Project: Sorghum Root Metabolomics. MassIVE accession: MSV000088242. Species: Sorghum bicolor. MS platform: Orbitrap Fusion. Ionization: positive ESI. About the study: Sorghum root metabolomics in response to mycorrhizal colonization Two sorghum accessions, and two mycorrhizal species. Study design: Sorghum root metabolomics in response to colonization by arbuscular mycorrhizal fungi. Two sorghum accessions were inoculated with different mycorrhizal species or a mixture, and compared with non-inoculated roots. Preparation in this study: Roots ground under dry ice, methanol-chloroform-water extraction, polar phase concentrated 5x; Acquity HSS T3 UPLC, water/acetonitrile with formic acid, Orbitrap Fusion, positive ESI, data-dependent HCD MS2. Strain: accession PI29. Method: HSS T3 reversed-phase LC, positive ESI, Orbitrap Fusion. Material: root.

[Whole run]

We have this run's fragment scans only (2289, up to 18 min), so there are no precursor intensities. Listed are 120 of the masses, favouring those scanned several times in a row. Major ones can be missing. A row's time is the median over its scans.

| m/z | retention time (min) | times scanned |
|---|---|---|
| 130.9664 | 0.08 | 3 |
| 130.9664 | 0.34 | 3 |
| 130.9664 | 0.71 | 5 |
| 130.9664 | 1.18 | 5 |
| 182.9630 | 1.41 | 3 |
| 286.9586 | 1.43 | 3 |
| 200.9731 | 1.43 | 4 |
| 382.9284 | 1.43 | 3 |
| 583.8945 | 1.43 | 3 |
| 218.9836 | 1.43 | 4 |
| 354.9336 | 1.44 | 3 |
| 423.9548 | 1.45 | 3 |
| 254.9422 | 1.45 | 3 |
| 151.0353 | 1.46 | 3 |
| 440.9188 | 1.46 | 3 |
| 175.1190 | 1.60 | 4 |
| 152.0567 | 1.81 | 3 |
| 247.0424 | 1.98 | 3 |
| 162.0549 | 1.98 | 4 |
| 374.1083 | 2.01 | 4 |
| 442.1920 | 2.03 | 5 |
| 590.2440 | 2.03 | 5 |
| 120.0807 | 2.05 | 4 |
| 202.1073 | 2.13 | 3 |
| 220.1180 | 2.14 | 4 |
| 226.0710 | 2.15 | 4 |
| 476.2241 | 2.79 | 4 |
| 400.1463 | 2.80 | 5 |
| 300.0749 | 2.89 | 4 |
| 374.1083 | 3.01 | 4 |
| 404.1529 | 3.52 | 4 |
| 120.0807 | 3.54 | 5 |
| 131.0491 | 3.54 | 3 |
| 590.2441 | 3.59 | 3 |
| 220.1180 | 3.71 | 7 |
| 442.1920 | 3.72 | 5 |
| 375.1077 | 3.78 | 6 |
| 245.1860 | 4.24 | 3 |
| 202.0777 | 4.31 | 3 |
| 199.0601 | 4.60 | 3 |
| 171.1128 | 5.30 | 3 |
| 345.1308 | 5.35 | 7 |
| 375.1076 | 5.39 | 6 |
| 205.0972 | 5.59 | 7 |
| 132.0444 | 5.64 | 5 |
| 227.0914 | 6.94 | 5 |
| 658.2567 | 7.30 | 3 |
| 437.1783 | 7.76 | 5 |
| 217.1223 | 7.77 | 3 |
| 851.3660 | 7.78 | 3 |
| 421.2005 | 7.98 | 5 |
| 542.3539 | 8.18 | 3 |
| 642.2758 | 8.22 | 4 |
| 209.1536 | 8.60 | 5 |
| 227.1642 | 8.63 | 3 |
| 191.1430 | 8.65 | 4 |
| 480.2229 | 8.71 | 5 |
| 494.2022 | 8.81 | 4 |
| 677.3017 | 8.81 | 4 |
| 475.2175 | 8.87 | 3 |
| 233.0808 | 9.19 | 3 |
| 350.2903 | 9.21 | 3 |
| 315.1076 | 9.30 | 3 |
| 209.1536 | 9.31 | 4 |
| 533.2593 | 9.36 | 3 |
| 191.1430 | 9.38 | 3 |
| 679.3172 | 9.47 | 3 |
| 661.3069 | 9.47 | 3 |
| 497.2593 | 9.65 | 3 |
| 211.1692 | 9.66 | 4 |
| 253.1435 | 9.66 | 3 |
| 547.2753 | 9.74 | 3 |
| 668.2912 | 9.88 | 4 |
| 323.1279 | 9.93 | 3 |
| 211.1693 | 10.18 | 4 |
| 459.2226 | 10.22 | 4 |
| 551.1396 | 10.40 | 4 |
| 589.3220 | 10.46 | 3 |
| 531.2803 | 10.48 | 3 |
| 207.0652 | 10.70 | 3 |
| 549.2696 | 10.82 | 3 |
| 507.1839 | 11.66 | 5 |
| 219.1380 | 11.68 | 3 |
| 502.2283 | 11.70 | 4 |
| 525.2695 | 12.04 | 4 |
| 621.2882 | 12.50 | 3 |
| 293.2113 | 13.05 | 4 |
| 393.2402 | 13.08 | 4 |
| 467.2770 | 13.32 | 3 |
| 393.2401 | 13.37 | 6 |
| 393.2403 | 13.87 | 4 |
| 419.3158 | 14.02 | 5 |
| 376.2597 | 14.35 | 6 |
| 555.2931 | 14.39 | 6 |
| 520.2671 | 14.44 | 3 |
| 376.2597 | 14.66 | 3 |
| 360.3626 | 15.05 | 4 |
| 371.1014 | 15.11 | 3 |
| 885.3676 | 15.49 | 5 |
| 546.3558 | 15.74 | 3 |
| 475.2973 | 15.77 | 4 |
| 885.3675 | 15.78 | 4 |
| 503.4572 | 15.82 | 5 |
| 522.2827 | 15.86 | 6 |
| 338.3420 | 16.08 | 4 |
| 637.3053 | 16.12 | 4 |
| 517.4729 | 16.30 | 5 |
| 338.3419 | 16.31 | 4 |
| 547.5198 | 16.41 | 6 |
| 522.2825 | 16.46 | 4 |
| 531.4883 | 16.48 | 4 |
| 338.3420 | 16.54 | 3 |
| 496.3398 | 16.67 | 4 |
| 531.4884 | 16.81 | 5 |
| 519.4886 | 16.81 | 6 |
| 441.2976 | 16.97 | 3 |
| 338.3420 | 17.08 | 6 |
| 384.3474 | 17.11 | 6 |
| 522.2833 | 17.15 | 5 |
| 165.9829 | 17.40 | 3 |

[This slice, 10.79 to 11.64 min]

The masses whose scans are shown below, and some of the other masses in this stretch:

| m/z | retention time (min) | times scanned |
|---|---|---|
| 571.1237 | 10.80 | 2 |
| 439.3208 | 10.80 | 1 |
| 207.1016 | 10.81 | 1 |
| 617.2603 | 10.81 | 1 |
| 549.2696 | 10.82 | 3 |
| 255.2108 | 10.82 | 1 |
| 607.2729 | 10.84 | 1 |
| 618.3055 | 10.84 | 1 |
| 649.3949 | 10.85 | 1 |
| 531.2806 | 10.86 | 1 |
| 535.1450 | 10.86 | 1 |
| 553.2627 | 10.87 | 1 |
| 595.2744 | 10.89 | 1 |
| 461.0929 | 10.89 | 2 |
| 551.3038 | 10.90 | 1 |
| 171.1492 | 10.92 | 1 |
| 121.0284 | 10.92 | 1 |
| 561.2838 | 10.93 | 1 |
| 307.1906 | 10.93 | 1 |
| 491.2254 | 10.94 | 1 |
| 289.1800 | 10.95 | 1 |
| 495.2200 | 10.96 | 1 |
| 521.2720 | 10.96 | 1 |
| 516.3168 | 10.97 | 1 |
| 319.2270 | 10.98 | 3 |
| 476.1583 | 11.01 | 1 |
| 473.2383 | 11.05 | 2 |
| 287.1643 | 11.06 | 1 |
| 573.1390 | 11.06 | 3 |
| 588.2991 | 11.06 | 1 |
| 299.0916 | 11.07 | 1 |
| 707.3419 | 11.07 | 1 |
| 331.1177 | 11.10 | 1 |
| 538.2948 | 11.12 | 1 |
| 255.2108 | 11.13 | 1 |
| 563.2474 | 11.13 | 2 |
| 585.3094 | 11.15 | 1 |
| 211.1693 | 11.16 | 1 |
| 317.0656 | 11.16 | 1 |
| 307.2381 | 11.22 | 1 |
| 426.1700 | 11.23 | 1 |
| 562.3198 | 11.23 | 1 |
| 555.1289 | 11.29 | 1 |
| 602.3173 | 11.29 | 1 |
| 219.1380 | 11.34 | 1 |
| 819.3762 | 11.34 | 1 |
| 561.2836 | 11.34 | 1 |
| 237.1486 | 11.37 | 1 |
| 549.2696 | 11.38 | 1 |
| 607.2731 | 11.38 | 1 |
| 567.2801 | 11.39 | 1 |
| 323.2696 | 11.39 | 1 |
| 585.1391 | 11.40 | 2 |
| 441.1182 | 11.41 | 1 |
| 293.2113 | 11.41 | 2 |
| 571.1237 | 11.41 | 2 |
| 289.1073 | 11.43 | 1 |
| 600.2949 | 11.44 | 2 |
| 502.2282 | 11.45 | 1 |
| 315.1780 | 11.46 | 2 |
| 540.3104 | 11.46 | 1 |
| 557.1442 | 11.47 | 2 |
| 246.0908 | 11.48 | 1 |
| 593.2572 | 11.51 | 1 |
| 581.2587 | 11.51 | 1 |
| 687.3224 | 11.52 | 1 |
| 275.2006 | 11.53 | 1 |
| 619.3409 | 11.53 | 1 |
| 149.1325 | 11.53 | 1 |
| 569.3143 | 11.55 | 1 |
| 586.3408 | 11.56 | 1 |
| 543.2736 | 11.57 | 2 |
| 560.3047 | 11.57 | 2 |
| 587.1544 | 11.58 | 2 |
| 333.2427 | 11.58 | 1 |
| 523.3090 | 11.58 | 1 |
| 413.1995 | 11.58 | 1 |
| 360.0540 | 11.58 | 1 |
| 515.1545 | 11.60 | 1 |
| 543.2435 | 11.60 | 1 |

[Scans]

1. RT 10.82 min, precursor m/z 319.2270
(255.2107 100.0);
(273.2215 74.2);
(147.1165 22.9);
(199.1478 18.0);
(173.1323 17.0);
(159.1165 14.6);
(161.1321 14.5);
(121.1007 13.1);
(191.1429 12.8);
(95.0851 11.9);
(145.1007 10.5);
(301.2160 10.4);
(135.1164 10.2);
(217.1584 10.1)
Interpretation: Likely formula C20H30O3 ([M+H]+, ion C20H31O3+).
Annotated peaks: 301.2160 = C20H29O2+ loss of H2O; 255.2107 = C19H27+ loss of CH2O2 + H2O; 217.1584 = C15H21O+; 199.1478 = C15H19+; 191.1429 = C13H19O+; 173.1323 = C13H17+; 161.1321 = C12H17+; 159.1165 = C12H15+; 147.1165 = C11H15+; 145.1007 = C11H13+; 135.1164 = C10H15+; 121.1007 = C9H13+; 95.0851 = C7H11+
Chance of each structure for C20H30O3 [M+H]+: 0.12 Isosteviol, CC12CCC3C(CCC4C(C)(C(=O)O)CCCC34C)(CC1=O)C2; 0.04 Steviol, C=C1CC23CCC4C(C)(C(=O)O)CCCC4(C)C2CCC1(O)C3; 0.84 none of these

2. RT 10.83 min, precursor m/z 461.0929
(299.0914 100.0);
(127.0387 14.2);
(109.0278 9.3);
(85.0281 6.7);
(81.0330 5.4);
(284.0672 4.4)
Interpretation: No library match. Formula: undetermined. Low-mass fragments fit 127.0387 C6H7O3+, 109.0278 C6H5O2+, 85.0281 C4H5O2+, 81.0330 C5H5O+.

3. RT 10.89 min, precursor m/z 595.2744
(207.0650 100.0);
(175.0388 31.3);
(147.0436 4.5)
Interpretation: The ion is C30H43O12+.
Annotated peaks: 207.0650 = C11H11O4+; 175.0388 = C10H7O3+; 147.0436 = C9H7O2+

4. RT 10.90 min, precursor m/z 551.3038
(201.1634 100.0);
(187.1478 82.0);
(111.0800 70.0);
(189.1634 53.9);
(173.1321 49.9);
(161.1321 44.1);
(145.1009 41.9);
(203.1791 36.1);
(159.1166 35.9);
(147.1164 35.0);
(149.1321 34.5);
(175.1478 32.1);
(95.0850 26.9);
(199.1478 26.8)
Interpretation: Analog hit: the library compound | C=C(C)C1CCC2(C(=O)O)CCC3(C)C(CCC4C5(C)CCC(=O)C(C)(C)C5C(O)CC43C)C12 | [M+H]+ | delta +79.9568 | +O3S. Formula C30H46O7S, [M+H]+. The scaffold is a hypothesis.
Annotated peaks: 203.1791 = C15H23+; 201.1634 = C15H21+; 199.1478 = C15H19+; 189.1634 = C14H21+; 187.1478 = C14H19+; 175.1478 = C13H19+; 173.1321 = C13H17+; 161.1321 = C12H17+; 159.1166 = C12H15+; 149.1321 = C11H17+; 147.1164 = C11H15+; 145.1009 = C11H13+; 95.0850 = C7H11+

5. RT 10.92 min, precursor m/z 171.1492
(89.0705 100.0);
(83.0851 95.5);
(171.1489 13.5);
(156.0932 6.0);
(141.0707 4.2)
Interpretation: Likely formula C9H18N2O ([M+H]+, ion C9H19N2O+).
Annotated peaks: 171.1489 = C9H19N2O+ (precursor); 89.0705 = C3H9N2O+ loss of C6H10; 83.0851 = C6H11+ loss of C3H8N2O
Chance of each structure for C9H18N2O [M+H]+: 0.40 1-Cyclohexyl-3-ethylurea, CCNC(=O)NC1CCCCC1; 0.03 3-Cyclohexyl-1,1-dimethylurea, CN(C)C(=O)NC1CCCCC1; 0.57 none of these

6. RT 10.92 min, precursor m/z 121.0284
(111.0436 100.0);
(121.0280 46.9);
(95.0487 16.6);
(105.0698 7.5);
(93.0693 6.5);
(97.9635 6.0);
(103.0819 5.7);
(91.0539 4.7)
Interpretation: The ion is C7H5O2+. Some main peaks are unassigned, so the spectrum may be mixed.

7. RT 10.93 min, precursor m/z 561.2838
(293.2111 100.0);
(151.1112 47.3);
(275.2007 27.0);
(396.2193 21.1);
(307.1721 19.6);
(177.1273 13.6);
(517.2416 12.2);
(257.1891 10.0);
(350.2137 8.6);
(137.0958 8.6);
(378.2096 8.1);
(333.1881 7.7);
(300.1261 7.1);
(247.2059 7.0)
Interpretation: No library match. Formula: undetermined. Low-mass fragments fit 151.1112 C10H15O+, 137.0958 C9H13O+.

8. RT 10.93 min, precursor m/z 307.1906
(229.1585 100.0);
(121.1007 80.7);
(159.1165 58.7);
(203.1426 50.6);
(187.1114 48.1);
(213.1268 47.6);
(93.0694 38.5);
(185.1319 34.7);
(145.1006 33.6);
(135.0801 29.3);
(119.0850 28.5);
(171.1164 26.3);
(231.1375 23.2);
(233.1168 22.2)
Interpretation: The ion is C18H27O4+.
Annotated peaks: 233.1168 = C14H17O3+ loss of C4H10O; 231.1375 = C15H19O2+ loss of C3H8O2; 229.1585 = C16H21O+ loss of C2H6O3; 213.1268 = C15H17O+; 203.1426 = C14H19O+; 187.1114 = C13H15O+; 185.1319 = C14H17+; 171.1164 = C13H15+; 159.1165 = C12H15+; 145.1006 = C11H13+; 135.0801 = C9H11O+; 121.1007 = C9H13+; 119.0850 = C9H11+; 93.0694 = C7H9+

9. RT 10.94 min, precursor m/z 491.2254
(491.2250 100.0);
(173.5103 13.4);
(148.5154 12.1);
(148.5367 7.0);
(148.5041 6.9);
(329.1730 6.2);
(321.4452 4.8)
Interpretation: The ion is C24H36NaO9+. Another ion of the same compound would help confirm this.

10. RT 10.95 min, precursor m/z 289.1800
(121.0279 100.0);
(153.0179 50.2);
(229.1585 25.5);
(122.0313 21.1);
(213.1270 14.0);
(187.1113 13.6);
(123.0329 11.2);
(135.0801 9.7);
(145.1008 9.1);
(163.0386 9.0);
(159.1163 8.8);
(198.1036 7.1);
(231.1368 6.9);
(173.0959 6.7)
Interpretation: The ion is C18H25O3+.
Annotated peaks: 231.1368 = C15H19O2+ loss of C3H6O; 229.1585 = C16H21O+ loss of C2H4O2; 213.1270 = C15H17O+ loss of C3H8O2; 187.1113 = C13H15O+; 173.0959 = C12H13O+; 163.0386 = C9H7O3+; 159.1163 = C12H15+; 145.1008 = C11H13+; 135.0801 = C9H11O+; 121.0279 = C7H5O2+

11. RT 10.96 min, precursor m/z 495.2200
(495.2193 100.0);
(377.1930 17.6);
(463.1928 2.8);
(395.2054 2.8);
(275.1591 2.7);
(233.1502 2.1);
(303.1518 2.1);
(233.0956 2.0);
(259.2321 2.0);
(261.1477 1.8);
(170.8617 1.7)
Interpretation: Likely formula C23H36O10 ([M+Na]+, ion C23H36NaO10+).
Annotated peaks: 495.2193 = C23H36NaO10+ (precursor); 463.1928 = C22H32NaO9+ loss of CH4O; 395.2054 = C21H31O7+; 377.1930 = C19H30NaO6+; 261.1477 = C16H21O3+; 233.1502 = C13H22NaO2+; 233.0956 = C17H13O+

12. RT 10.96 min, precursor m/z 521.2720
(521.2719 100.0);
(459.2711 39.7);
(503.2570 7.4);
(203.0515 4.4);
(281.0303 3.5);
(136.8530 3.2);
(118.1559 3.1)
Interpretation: Tentative composition C26H42NaO9+. A better scan would help confirm this.
Annotated peaks: 521.2719 = C26H42NaO9+ (precursor); 459.2711 = C25H40NaO6+ loss of CH2O3; 203.0515 = C6H12NaO6+
Chance of each structure for C26H42O9 [M+Na]+: 0.12 CC1(C(=O)OC2OC(CO)C(O)C(O)C2O)CCCC2(C)C3CCC4CC3(CCC12)CC4(O)CO; 0.88 none of these

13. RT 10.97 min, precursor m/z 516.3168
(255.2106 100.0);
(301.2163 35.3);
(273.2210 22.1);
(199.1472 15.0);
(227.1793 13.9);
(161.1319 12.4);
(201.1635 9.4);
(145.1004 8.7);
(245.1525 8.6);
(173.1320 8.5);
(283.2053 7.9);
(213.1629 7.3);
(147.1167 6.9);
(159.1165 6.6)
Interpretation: Likely formula C26H42O9 ([M+NH4]+, ion C26H46NO9+).
Annotated peaks: 283.2053 = C20H27O+; 273.2210 = C19H29O+; 255.2106 = C19H27+; 245.1525 = C16H21O2+; 227.1793 = C17H23+; 213.1629 = C16H21+; 201.1635 = C15H21+; 199.1472 = C15H19+; 173.1320 = C13H17+; 161.1319 = C12H17+; 159.1165 = C12H15+; 147.1167 = C11H15+; 145.1004 = C11H13+

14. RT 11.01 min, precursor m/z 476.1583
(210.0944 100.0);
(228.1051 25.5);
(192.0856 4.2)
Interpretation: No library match. Ranked ion formulas (unconfirmed): C20H30NO10S+ 0.27.

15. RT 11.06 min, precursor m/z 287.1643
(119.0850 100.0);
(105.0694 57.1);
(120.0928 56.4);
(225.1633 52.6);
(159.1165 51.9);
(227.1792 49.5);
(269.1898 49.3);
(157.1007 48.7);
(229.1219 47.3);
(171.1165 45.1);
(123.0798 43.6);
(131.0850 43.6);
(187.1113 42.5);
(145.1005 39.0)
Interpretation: The ion is C18H23O3+.
Annotated peaks: 229.1219 = C15H17O2+ loss of C3H6O; 225.1633 = C17H21+ loss of CH2O3; 187.1113 = C13H15O+; 171.1165 = C13H15+; 159.1165 = C12H15+; 157.1007 = C12H13+; 145.1005 = C11H13+; 131.0850 = C10H11+; 123.0798 = C8H11O+; 120.0928 = C9H12+•; 119.0850 = C9H11+; 105.0694 = C8H9+

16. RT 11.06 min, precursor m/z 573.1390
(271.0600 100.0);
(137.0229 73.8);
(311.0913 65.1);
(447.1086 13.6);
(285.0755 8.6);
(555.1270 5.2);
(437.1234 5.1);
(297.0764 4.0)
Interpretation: Tentative composition C31H25O11+.
Annotated peaks: 555.1270 = C31H23O10+ loss of H2O; 311.0913 = C18H15O5+; 285.0755 = C16H13O5+; 271.0600 = C15H11O5+; 137.0229 = C7H5O3+

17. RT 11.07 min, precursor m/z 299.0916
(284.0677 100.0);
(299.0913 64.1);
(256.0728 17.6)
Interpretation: Likely formula C17H14O5 ([M+H]+, ion C17H15O5+).
Annotated peaks: 299.0913 = C17H15O5+ (precursor); 284.0677 = C16H12O5+•; 256.0728 = C15H12O4+•
Chance of each structure for C17H14O5 [M+H]+: 0.12 Apigenin dimethyl ether, COc1ccc(-c2cc(=O)c3c(O)cc(OC)cc3o2)cc1; 0.88 none of these

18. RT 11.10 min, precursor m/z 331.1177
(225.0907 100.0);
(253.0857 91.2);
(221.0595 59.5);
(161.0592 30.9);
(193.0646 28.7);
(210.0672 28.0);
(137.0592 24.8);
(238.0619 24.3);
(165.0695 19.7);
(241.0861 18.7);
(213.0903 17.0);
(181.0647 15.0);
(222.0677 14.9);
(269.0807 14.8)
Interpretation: Likely formula C18H18O6 ([M+H]+, ion C18H19O6+).
Annotated peaks: 269.0807 = C16H13O4+ loss of C2H6O2; 253.0857 = C16H13O3+ loss of C2H6O3; 241.0861 = C15H13O3+ loss of C3H6O3; 238.0619 = C15H10O3+•; 225.0907 = C15H13O2+; 222.0677 = C15H10O2+•; 221.0595 = C15H9O2+; 213.0903 = C14H13O2+; 210.0672 = C14H10O2+•; 193.0646 = C14H9O+; 181.0647 = C13H9O+; 165.0695 = C13H9+; 161.0592 = C10H9O2+; 137.0592 = C8H9O2+
Chance of each structure for C18H18O6 [M+H]+: 0.34 Ficusal, COc1cc(C2Oc3c(OC)cc(C=O)cc3C2CO)ccc1O; 0.05 COc1cc(O)cc(C2Oc3c(OC)cc(C=O)cc3C2CO)c1; 0.05 3,4-bis(4-hydroxy-3-methoxyphenyl)oxolan-2-one, COc1cc(C2COC(=O)C2c2ccc(O)c(OC)c2)ccc1O; 0.56 none of these

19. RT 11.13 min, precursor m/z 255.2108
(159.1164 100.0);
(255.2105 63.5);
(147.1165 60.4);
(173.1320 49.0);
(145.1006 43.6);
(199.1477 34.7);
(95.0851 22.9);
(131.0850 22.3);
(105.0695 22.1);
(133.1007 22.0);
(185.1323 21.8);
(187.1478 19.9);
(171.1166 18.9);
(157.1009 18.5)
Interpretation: The ion is C19H27+. Likely class: Steroids and steroid derivatives.
Annotated peaks: 255.2105 = C19H27+ (precursor); 199.1477 = C15H19+ loss of C4H8; 187.1478 = C14H19+ loss of C5H8; 185.1323 = C14H17+ loss of C5H10; 173.1320 = C13H17+ loss of C6H10; 171.1166 = C13H15+ loss of C6H12; 159.1164 = C12H15+ loss of C7H12; 157.1009 = C12H13+ loss of C7H14; 147.1165 = C11H15+; 145.1006 = C11H13+; 133.1007 = C10H13+; 131.0850 = C10H11+; 105.0695 = C8H9+; 95.0851 = C7H11+

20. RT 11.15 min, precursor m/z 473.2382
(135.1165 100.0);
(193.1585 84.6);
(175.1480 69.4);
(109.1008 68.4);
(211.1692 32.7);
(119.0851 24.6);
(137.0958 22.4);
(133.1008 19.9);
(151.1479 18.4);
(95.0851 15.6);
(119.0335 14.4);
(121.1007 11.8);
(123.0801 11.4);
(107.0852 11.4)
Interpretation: The ion is C23H37O10+.
Annotated peaks: 211.1692 = C13H23O2+; 193.1585 = C13H21O+; 175.1480 = C13H19+; 151.1479 = C11H19+; 137.0958 = C9H13O+; 135.1165 = C10H15+; 133.1008 = C10H13+; 123.0801 = C8H11O+; 121.1007 = C9H13+; 119.0851 = C9H11+; 119.0335 = C4H7O4+; 109.1008 = C8H13+; 107.0852 = C8H11+; 95.0851 = C7H11+

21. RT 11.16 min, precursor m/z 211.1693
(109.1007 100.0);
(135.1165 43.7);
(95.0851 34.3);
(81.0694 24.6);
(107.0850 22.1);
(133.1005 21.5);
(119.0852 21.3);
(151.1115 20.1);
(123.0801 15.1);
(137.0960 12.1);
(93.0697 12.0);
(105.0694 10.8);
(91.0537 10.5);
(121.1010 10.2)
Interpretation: Level 3: related to the [M+H]+ ion of gamma-Undecalactone, CCCCCCCC1CCC(=O)O1, with +C2H2 (+26.0157 Da). That gives C13H22O2 ([M+H]+). Most simply C2H2 more (two carbons and a double bond), position undetermined. The scaffold is a hypothesis.
Annotated peaks: 151.1115 = C10H15O+ loss of C3H8O; 137.0960 = C9H13O+ loss of C4H10O; 135.1165 = C10H15+ loss of C3H8O2; 133.1005 = C10H13+; 123.0801 = C8H11O+ loss of C5H12O; 121.1010 = C9H13+ loss of C4H10O2; 109.1007 = C8H13+; 107.0850 = C8H11+; 105.0694 = C8H9+; 95.0851 = C7H11+; 93.0697 = C7H9+; 91.0537 = C7H7+; 81.0694 = C6H9+

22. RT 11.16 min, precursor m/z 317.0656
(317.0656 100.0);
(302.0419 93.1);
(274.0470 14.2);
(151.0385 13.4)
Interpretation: The ion is C16H13O7+. Likely class: Flavonoids.
Annotated peaks: 317.0656 = C16H13O7+ (precursor); 302.0419 = C15H10O7+•; 274.0470 = C14H10O6+•; 151.0385 = C8H7O3+

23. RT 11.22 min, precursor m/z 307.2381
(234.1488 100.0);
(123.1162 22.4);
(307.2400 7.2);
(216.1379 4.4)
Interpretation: The ion is C18H31N2O2+.
Annotated peaks: 307.2400 = C18H31N2O2+ (precursor); 234.1488 = C14H20NO2+ loss of C4H11N; 123.1162 = C9H15+
Chance of each structure for C18H30N2O2 [M+H]+: 0.23 CC1CCC2C(=O)N(C3CC(C)(C)NC(C)(C)C3)C(=O)C2C1; 0.06 CC1CCCc2c1c(O)n(C1CC(C)(C)NC(C)(C)C1)c2O; 0.71 none of these

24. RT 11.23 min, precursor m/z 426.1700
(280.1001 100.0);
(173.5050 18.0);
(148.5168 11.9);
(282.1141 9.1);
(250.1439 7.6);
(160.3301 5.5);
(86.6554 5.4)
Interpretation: Tentative composition C19H28N3O6S+.
Annotated peaks: 282.1141 = C14H20NO3S+; 280.1001 = C14H18NO3S+; 250.1439 = C14H20NO3+
Chance of each structure for C19H27N3O6S [M+H]+: 0.18 NC(CCC(=O)NC(CSCCCc1ccccc1)C(=O)NCC(=O)O)C(=O)O; 0.82 none of these

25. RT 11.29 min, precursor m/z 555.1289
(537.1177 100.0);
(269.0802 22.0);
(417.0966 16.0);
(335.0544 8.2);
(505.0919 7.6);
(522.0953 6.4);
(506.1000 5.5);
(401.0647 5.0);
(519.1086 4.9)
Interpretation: Likely formula C31H22O10 ([M+H]+, ion C31H23O10+).
Annotated peaks: 537.1177 = C31H21O9+ loss of H2O; 417.0966 = C24H17O7+; 401.0647 = C23H13O7+; 335.0544 = C19H11O6+; 269.0802 = C16H13O4+

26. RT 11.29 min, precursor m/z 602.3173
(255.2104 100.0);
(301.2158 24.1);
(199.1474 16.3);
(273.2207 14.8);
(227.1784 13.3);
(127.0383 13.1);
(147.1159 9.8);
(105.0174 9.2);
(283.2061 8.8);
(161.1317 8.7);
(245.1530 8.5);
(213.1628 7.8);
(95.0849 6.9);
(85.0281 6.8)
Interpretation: Likely formula C29H44O12 ([M+NH4]+, ion C29H48NO12+).
Annotated peaks: 301.2158 = C20H29O2+; 273.2207 = C19H29O+; 255.2104 = C19H27+; 245.1530 = C16H21O2+; 227.1784 = C17H23+; 213.1628 = C16H21+; 199.1474 = C15H19+; 161.1317 = C12H17+; 147.1159 = C11H15+; 127.0383 = C6H7O3+; 105.0174 = C3H5O4+; 95.0849 = C7H11+; 85.0281 = C4H5O2+

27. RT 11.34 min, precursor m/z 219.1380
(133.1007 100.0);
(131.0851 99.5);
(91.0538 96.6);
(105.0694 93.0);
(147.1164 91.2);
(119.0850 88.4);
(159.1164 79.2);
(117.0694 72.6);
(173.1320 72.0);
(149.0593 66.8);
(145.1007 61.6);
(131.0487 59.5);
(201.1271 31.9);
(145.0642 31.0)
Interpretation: The ion is C14H19O2+.
Annotated peaks: 201.1271 = C14H17O+ loss of H2O; 173.1320 = C13H17+ loss of CH2O2; 159.1164 = C12H15+ loss of C2H4O2; 149.0593 = C9H9O2+ loss of C5H10; 147.1164 = C11H15+ loss of C3H4O2; 145.1007 = C11H13+ loss of C3H6O2; 145.0642 = C10H9O+ loss of C4H10O; 133.1007 = C10H13+ loss of C4H6O2; 131.0851 = C10H11+ loss of C4H8O2; 131.0487 = C9H7O+ loss of C5H12O; 119.0850 = C9H11+; 117.0694 = C9H9+; 105.0694 = C8H9+; 91.0538 = C7H7+

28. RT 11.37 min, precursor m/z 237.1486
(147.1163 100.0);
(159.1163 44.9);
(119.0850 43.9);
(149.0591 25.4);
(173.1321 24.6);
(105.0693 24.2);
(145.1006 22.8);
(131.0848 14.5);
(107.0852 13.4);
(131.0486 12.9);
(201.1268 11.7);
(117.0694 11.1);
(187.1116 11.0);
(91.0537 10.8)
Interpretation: Likely formula C14H20O3 ([M+H]+, ion C14H21O3+).
Annotated peaks: 201.1268 = C14H17O+ loss of 2 H2O; 187.1116 = C13H15O+; 173.1321 = C13H17+ loss of CH2O2 + H2O; 159.1163 = C12H15+ loss of C2H6O3; 149.0591 = C9H9O2+ loss of C5H12O; 147.1163 = C11H15+ loss of C3H6O3; 145.1006 = C11H13+ loss of C3H8O3; 131.0848 = C10H11+; 119.0850 = C9H11+; 117.0694 = C9H9+; 107.0852 = C8H11+; 105.0693 = C8H9+; 91.0537 = C7H7+

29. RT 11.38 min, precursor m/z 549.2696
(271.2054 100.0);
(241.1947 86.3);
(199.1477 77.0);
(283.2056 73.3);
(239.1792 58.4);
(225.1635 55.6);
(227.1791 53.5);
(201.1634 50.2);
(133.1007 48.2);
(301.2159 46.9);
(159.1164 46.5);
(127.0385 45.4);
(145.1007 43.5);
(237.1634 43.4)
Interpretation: The ion is C29H41O10+.
Annotated peaks: 301.2159 = C20H29O2+; 283.2056 = C20H27O+; 271.2054 = C19H27O+; 241.1947 = C18H25+; 239.1792 = C18H23+; 237.1634 = C18H21+; 227.1791 = C17H23+; 225.1635 = C17H21+; 201.1634 = C15H21+; 199.1477 = C15H19+; 159.1164 = C12H15+; 145.1007 = C11H13+; 133.1007 = C10H13+; 127.0385 = C6H7O3+

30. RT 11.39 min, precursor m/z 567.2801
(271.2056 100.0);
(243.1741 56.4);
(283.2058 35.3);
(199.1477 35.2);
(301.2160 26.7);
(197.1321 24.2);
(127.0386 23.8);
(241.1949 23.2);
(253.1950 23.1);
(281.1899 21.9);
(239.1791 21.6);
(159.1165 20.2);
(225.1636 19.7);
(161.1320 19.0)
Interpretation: The ion is C29H43O11+.
Annotated peaks: 301.2160 = C20H29O2+; 281.1899 = C20H25O+; 271.2056 = C19H27O+; 253.1950 = C19H25+; 243.1741 = C17H23O+; 241.1949 = C18H25+; 239.1791 = C18H23+; 225.1636 = C17H21+; 199.1477 = C15H19+; 197.1321 = C15H17+; 161.1320 = C12H17+; 159.1165 = C12H15+; 127.0386 = C6H7O3+

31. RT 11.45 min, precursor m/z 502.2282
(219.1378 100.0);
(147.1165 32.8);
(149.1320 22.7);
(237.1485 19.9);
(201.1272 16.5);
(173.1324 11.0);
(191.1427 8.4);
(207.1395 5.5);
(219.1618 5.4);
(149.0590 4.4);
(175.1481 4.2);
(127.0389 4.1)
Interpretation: Likely formula C23H32O11 ([M+NH4]+, ion C23H36NO11+).
Annotated peaks: 237.1485 = C14H21O3+; 219.1378 = C14H19O2+; 201.1272 = C14H17O+; 191.1427 = C13H19O+; 175.1481 = C13H19+; 173.1324 = C13H17+; 149.1320 = C11H17+; 149.0590 = C9H9O2+; 147.1165 = C11H15+; 127.0389 = C6H7O3+

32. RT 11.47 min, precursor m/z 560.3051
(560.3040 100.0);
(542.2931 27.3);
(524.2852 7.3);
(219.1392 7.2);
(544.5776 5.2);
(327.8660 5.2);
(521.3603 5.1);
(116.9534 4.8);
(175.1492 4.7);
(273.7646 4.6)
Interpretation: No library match. Ranked ion formulas (unconfirmed): C27H46NO11+ 0.45. Neutral losses: H2O to 542.2931.

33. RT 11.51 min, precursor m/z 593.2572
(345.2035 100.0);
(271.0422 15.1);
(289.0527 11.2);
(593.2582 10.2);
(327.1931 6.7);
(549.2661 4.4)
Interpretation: Likely formula C28H42O12 ([M+Na]+, ion C28H42NaO12+).
Annotated peaks: 593.2582 = C28H42NaO12+ (precursor); 549.2661 = C27H42NaO10+ loss of CO2; 345.2035 = C19H30NaO4+; 289.0527 = C9H14NaO9+; 271.0422 = C9H12NaO8+

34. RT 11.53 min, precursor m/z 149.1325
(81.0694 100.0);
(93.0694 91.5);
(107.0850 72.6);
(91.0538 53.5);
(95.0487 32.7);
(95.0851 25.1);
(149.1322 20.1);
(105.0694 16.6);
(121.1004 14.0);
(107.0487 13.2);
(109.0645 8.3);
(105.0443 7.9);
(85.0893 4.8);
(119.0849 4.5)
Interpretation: The ion is C11H17+.
Annotated peaks: 149.1322 = C11H17+ (precursor); 121.1004 = C9H13+ loss of C2H4; 119.0849 = C9H11+ loss of C2H6; 107.0850 = C8H11+ loss of C3H6; 105.0694 = C8H9+ loss of C3H8; 95.0851 = C7H11+ loss of C4H6; 93.0694 = C7H9+ loss of C4H8; 91.0538 = C7H7+ loss of C4H10; 81.0694 = C6H9+ loss of C5H8

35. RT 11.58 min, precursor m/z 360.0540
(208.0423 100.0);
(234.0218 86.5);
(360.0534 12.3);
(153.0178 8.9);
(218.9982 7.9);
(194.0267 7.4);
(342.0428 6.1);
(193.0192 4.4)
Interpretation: Likely formula C17H13NO6S ([M+H]+, ion C17H14NO6S+).
Annotated peaks: 360.0534 = C17H14NO6S+ (precursor); 342.0428 = C17H12NO5S+ loss of H2O; 234.0218 = C11H8NO3S+; 208.0423 = C10H10NO2S+; 194.0267 = C9H8NO2S+; 153.0178 = C7H5O4+

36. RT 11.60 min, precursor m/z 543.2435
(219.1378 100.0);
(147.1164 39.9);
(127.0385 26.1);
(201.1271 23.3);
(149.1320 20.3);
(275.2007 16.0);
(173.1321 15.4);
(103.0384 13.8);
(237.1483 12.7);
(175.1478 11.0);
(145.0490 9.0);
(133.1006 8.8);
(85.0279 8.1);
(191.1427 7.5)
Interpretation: The ion is C26H39O12+.
Annotated peaks: 237.1483 = C14H21O3+; 219.1378 = C14H19O2+; 201.1271 = C14H17O+; 191.1427 = C13H19O+; 175.1478 = C13H19+; 173.1321 = C13H17+; 149.1320 = C11H17+; 147.1164 = C11H15+; 145.0490 = C6H9O4+; 133.1006 = C10H13+; 127.0385 = C6H7O3+; 103.0384 = C4H7O3+; 85.0279 = C4H5O2+

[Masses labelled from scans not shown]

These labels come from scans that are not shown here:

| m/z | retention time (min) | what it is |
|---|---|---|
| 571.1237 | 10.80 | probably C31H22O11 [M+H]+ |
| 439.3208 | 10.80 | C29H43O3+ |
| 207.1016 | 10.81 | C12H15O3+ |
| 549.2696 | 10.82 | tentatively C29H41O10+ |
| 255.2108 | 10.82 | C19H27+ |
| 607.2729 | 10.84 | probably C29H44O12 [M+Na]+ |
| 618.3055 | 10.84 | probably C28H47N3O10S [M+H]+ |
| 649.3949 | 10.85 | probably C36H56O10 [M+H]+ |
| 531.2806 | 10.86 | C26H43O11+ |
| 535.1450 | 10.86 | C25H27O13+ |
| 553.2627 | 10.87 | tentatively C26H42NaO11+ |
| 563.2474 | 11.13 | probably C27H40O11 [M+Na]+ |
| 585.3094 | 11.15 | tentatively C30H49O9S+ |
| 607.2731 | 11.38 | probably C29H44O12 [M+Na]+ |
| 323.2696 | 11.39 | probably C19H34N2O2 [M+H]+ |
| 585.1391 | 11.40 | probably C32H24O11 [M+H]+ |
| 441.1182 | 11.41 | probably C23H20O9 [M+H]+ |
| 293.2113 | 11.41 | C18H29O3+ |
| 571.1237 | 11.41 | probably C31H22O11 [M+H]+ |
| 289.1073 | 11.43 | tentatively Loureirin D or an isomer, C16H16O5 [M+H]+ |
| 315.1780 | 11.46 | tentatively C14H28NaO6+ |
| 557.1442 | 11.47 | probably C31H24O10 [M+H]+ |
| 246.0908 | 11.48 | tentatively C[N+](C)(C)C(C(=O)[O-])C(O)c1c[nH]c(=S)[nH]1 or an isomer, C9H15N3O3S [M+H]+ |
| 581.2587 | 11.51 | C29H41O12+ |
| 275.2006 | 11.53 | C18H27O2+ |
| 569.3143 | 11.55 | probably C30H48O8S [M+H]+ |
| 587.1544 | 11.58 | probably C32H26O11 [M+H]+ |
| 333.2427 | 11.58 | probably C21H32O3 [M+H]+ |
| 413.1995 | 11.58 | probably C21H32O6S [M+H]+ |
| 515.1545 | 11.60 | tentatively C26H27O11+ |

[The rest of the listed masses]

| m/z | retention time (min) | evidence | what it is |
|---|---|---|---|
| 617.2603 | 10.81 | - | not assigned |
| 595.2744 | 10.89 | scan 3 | C30H43O12+ |
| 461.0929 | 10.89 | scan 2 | not assigned |
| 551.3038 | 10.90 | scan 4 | probably C30H46O7S [M+H]+ |
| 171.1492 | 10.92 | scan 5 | probably C9H18N2O [M+H]+ |
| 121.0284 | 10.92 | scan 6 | probably C7H5O2+ (the spectrum may be mixed) |
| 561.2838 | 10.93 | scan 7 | not assigned |
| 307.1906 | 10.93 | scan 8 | C18H27O4+ |
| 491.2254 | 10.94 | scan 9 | probably C24H36NaO9+ |
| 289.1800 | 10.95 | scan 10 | C18H25O3+ |
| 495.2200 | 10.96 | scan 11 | probably C23H36O10 [M+Na]+ |
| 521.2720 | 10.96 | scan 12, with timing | probably [M+Na]+ of the molecule that gives 516.3168 (C26H42O9) |
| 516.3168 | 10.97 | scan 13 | probably C26H42O9 [M+NH4]+ |
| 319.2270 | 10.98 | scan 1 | probably C20H30O3 [M+H]+ |
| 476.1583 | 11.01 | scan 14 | not assigned |
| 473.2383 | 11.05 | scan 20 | C23H37O10+ |
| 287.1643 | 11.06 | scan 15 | C18H23O3+ |
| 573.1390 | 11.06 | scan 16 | tentatively C31H25O11+ |
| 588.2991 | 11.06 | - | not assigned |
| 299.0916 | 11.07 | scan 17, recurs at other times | probably C17H14O5 [M+H]+ (perhaps background, or a peak's tail) |
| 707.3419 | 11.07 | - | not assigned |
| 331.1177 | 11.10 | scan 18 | probably C18H18O6 [M+H]+ |
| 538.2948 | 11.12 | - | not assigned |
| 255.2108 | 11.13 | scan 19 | C19H27+ |
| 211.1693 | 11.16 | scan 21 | probably C13H22O2 [M+H]+ |
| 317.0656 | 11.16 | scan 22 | C16H13O7+ |
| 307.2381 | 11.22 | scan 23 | C18H31N2O2+ |
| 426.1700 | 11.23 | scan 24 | tentatively C19H28N3O6S+ |
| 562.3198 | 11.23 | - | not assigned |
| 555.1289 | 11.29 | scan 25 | probably C31H22O10 [M+H]+ |
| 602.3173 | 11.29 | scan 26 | probably C29H44O12 [M+NH4]+ |
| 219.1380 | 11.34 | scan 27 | C14H19O2+ |
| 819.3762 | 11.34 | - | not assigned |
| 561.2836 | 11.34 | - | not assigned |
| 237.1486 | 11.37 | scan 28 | probably C14H20O3 [M+H]+ |
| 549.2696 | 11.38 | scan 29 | C29H41O10+ |
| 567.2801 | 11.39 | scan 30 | C29H43O11+ |
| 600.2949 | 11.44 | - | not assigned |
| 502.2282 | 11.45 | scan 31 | probably C23H32O11 [M+NH4]+ |
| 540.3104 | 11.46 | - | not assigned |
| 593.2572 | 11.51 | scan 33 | probably C28H42O12 [M+Na]+ |
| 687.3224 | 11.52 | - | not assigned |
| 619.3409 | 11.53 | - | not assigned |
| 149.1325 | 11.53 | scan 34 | C11H17+ |
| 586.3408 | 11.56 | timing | probably [M+NH4]+ of the molecule that gives 569.3143 (C30H48O8S) |
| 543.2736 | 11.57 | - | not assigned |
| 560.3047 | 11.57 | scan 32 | not assigned |
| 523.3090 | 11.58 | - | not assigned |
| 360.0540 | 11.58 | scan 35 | probably C17H13NO6S [M+H]+ |
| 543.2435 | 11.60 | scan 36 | C26H39O12+ |

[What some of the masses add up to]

- At 10.97 min, 2 masses probably come from one molecule, C26H42O9: 516.3168 [M+NH4]+ and 521.2720 [M+Na]+.
- At 11.55 min, 2 masses probably come from one molecule, C30H48O8S: 569.3143 [M+H]+ and 586.3408 [M+NH4]+.